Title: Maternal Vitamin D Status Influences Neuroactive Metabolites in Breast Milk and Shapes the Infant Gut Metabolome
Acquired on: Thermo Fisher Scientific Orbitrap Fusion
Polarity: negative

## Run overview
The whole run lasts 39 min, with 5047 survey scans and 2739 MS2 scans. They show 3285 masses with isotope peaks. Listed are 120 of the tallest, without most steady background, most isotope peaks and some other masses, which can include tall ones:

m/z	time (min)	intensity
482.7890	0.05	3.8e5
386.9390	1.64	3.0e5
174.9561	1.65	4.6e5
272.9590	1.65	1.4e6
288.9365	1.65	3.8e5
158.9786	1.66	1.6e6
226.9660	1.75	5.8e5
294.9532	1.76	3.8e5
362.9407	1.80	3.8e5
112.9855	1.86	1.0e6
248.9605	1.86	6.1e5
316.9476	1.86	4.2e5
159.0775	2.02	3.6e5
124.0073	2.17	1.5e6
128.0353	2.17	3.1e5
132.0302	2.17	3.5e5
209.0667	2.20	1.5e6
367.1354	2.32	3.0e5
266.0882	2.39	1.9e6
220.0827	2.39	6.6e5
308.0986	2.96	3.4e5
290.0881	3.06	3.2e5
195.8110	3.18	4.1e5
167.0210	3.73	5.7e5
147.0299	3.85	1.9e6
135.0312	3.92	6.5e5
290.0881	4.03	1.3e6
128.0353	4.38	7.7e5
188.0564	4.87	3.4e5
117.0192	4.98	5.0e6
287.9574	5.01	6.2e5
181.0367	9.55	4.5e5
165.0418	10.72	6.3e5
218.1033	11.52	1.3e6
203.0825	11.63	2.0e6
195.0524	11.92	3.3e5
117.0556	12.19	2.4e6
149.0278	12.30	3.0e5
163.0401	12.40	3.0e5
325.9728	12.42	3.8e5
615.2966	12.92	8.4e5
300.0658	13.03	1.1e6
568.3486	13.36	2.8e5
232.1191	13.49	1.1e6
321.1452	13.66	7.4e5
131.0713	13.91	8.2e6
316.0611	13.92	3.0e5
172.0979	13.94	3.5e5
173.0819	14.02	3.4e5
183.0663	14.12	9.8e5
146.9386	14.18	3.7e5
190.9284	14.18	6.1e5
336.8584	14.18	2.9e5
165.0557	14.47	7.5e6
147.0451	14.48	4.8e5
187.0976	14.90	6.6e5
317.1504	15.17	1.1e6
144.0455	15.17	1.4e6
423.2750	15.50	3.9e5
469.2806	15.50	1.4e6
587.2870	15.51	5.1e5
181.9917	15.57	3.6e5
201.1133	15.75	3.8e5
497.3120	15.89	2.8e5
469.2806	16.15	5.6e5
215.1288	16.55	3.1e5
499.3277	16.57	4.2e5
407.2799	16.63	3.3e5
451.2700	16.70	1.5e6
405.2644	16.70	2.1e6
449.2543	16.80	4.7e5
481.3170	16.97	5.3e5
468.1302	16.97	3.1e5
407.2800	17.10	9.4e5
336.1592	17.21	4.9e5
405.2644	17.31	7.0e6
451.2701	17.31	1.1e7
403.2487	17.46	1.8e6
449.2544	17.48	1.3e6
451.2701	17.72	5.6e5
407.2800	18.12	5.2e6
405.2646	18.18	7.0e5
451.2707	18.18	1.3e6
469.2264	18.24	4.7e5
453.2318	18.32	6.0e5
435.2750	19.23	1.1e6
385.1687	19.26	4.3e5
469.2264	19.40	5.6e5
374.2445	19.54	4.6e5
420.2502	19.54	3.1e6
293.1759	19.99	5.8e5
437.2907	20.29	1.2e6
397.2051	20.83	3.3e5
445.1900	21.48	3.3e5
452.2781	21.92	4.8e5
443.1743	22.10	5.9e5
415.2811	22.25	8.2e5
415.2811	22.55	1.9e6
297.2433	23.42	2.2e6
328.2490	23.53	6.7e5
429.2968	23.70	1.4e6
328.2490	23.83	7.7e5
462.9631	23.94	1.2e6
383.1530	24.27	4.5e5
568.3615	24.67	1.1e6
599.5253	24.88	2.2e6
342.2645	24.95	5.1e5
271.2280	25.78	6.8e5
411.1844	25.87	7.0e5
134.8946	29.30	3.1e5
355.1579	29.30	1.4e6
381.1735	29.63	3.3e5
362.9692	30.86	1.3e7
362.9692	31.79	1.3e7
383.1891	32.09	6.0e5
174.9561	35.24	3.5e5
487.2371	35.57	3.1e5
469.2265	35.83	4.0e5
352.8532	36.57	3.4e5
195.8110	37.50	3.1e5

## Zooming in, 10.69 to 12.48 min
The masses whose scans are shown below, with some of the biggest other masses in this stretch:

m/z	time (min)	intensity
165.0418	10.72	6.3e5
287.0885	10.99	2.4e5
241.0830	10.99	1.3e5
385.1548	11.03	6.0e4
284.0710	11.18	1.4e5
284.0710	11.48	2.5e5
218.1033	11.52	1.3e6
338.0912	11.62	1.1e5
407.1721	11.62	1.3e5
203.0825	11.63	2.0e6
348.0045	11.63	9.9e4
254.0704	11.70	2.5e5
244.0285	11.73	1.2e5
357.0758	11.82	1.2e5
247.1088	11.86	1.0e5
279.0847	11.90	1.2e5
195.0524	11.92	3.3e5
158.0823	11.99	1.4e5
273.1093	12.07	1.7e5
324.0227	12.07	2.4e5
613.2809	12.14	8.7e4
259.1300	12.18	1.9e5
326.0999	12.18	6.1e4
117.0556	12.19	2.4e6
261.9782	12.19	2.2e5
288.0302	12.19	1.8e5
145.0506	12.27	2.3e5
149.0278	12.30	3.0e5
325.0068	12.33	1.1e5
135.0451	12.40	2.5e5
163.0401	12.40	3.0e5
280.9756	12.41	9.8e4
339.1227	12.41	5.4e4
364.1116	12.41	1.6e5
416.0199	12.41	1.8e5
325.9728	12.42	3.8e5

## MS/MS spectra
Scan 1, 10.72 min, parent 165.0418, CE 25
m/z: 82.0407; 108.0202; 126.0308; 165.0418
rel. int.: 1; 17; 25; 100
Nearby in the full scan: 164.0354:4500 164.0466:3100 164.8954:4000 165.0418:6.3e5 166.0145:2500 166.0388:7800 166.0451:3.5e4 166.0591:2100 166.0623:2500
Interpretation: [M-H]- of C6H6N4O2; probably 1-Methylxanthine, Cn1c(=O)[nH]c2nc[nH]c2c1=O or a near isomer. (p = 0.84).
Assigned peaks:
m/z 82.0407 C3H4N3- (loss of C3HNO2)
m/z 108.0202 C4H2N3O- (loss of C2H3NO)
m/z 126.0308 C4H4N3O2- (loss of C2HN)
m/z 165.0418 precursor
Possible structures for C6H6N4O2 [M-H]- (probability):
1-Methylxanthine, Cn1c(=O)[nH]c2nc[nH]c2c1=O 49%
4,5-dihydro-1H-imidazo[4,5-e][1,4]diazepine-6,8-dione, O=C1CNc2nc[nH]c2C(=O)N1 6%
1-methyl-7,9-dihydropurine-6,8-dione, Cn1cnc2[nH]c(=O)[nH]c2c1=O 4%
none of these 41%

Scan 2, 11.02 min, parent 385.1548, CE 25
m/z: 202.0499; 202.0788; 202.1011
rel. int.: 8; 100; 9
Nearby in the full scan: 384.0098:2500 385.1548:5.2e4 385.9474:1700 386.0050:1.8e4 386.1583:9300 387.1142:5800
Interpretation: Formula candidates: C16H25N4O5S- 0.20. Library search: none.

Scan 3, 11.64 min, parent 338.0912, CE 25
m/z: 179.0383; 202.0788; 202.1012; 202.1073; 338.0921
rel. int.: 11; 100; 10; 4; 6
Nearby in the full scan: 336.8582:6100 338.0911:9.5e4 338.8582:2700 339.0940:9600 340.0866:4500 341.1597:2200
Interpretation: Formula candidates: C14H17N3O5P- 0.15. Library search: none.

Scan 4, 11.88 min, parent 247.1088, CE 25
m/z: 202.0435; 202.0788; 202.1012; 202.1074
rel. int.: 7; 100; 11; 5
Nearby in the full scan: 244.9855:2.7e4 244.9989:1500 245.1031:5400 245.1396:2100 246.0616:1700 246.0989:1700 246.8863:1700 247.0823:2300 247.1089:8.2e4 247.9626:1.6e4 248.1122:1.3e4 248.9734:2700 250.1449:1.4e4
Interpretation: Likely formula C13H16N2O3 ([M-H]-, ion C13H15N2O3-). Much of the strong signal is not assigned to this ion.

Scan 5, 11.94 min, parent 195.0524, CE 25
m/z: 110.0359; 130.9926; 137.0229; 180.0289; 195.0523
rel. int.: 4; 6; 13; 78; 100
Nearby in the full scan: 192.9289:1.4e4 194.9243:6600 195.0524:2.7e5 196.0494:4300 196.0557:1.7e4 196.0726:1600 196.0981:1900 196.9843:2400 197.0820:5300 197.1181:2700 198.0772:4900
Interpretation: [M-H]- of C7H8N4O3; best candidate, uncertain: 1,7-dimethyluric acid, Cn1c(=O)[nH]c2[nH]c(=O)n(C)c2c1=O. (p = 0.58). Likely class: Imidazopyrimidines.
Assigned peaks:
m/z 110.0359 C4H4N3O- (loss of C3H3NO2)
m/z 137.0229 C5H3N3O2-•
m/z 180.0289 C6H4N4O3-•
m/z 195.0523 precursor
Possible structures for C7H8N4O3 [M-H]- (probability):
1,7-dimethyluric acid, Cn1c(=O)[nH]c2[nH]c(=O)n(C)c2c1=O 58%
6,8-dihydroxy-3,7-dimethylpurin-2-one, Cn1c(=O)[nH]c(=O)c2c1[nH]c(=O)n2C 7%
1,3-dimethyluric acid, Cn1c(=O)c2[nH]c(=O)[nH]c2n(C)c1=O 5%
none of these 30%

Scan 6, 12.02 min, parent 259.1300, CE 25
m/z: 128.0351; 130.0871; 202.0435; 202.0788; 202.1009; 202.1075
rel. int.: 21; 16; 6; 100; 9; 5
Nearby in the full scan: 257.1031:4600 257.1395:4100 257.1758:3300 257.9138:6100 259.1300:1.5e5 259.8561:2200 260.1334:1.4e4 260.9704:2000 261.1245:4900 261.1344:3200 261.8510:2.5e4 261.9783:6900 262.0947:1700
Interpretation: Composition C11H19N2O5-; not identified further. Much of the strong signal is not assigned to this ion.

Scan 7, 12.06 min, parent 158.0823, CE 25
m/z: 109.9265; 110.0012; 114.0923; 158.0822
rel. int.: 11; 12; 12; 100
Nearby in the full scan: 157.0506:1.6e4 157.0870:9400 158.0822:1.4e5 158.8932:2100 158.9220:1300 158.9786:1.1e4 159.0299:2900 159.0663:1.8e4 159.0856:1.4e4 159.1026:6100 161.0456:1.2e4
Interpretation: Likely formula C7H13NO3 ([M-H]-, ion C7H12NO3-).

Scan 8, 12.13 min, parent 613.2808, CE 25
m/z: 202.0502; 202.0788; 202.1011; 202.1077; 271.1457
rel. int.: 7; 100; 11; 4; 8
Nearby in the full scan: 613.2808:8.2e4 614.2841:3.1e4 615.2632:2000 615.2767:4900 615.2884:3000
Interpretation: Formula: undetermined. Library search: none.

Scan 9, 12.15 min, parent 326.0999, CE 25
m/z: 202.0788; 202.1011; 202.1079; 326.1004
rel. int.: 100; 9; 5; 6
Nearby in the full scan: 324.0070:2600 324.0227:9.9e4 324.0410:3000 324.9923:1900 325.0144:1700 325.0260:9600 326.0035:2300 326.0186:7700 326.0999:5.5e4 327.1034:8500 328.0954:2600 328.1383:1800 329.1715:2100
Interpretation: Formula: undetermined. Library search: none.

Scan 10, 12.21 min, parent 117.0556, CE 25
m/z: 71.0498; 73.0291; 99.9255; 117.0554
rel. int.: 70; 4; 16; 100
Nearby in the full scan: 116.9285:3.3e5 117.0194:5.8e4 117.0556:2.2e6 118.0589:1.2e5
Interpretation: Composition C5H9O3-; not identified further. (p = 0.99).
Assigned peaks:
m/z 71.0498 C4H7O- (loss of CH2O2)
m/z 73.0291 C3H5O2- (loss of C2H4O)
m/z 117.0554 precursor

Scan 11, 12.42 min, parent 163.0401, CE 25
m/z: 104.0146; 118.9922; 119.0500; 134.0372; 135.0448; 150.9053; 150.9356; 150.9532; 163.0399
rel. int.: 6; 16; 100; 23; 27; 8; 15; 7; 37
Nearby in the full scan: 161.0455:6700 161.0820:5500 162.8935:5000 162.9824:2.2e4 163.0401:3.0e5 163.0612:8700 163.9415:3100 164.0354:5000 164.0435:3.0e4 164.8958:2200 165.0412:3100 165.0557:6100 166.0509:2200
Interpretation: Likely formula C9H8O3 ([M-H]-, ion C9H7O3-). (p = 0.96).
Assigned peaks:
m/z 119.0500 C8H7O- (loss of CO2)
m/z 134.0372 C8H6O2-•
m/z 135.0448 C8H7O2- (loss of CO)
m/z 163.0399 precursor

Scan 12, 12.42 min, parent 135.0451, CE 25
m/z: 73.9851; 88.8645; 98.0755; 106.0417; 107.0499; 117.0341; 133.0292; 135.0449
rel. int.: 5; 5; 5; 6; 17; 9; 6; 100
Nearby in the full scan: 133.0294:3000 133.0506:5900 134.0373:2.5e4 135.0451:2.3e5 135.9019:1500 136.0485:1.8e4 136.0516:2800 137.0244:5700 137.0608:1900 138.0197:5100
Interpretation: Appears at about the same time as scan 11, whose fragments include this mass, so it may be a piece formed before the scan. Without that clue: Composition C8H7O2-; not identified further. (p = 1.00).
Assigned peaks:
m/z 106.0417 C7H6O-•
m/z 107.0499 C7H7O- (loss of CO)
m/z 117.0341 C8H5O- (loss of H2O)
m/z 135.0449 precursor

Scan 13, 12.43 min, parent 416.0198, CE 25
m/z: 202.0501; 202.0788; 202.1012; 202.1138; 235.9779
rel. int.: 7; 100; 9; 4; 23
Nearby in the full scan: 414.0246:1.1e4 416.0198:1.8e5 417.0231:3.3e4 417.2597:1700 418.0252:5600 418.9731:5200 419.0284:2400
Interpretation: Ion formula probably C17H12N3O6P2-. (p = 0.74).
Assigned peaks:
m/z 202.0501 C11H8NO3-

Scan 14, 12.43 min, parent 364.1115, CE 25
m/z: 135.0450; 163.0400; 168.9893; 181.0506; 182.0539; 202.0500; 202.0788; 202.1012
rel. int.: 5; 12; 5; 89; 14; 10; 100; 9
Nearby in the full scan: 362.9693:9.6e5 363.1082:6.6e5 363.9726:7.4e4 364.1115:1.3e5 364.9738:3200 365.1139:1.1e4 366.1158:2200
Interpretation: Formula candidates: C17H16F2N3O4- 0.54. Top candidate: [M-H]- of C17H17F2N3O4. Under C17H16F2N3O4-: assigned ions: 202.0500 C11H8NO3-, 181.0506 C9H9O4-, 135.0450 C8H7O2-. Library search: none.

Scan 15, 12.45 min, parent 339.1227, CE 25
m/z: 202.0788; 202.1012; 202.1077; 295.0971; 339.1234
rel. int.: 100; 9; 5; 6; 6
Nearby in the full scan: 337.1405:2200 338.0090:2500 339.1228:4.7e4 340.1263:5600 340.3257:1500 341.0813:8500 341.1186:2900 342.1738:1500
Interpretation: Formula candidates: C14H20N4O4P- 0.14. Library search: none.

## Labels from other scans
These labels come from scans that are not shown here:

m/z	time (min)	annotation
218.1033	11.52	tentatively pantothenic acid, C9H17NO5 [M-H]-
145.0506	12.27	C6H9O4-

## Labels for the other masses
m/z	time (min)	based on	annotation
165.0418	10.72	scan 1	likely 1-Methylxanthine or an isomer, C6H6N4O2 [M-H]-
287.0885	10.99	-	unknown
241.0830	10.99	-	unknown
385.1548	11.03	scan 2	unknown
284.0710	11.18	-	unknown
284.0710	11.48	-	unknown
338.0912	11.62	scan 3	unknown
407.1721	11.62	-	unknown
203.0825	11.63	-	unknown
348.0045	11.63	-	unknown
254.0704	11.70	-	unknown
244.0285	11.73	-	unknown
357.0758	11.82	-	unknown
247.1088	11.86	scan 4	probably C13H16N2O3 [M-H]- (the spectrum may be mixed)
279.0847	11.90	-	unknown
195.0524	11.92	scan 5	tentatively 1,7-dimethyluric acid, C7H8N4O3 [M-H]-
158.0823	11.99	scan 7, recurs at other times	probably C7H13NO3 [M-H]- (perhaps background, or a peak's tail)
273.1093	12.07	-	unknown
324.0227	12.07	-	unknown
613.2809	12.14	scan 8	unknown
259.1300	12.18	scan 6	probably C11H19N2O5- (the spectrum may be mixed)
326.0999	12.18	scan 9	unknown
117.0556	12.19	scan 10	C5H9O3-
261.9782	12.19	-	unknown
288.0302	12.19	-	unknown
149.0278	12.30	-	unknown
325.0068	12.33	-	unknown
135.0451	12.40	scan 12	C8H7O2-
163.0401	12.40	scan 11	probably C9H8O3 [M-H]-
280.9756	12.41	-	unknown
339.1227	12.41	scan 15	unknown
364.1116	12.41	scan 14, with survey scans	probably an isotope peak of 363.1082
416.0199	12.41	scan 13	tentatively C17H12N3O6P2-
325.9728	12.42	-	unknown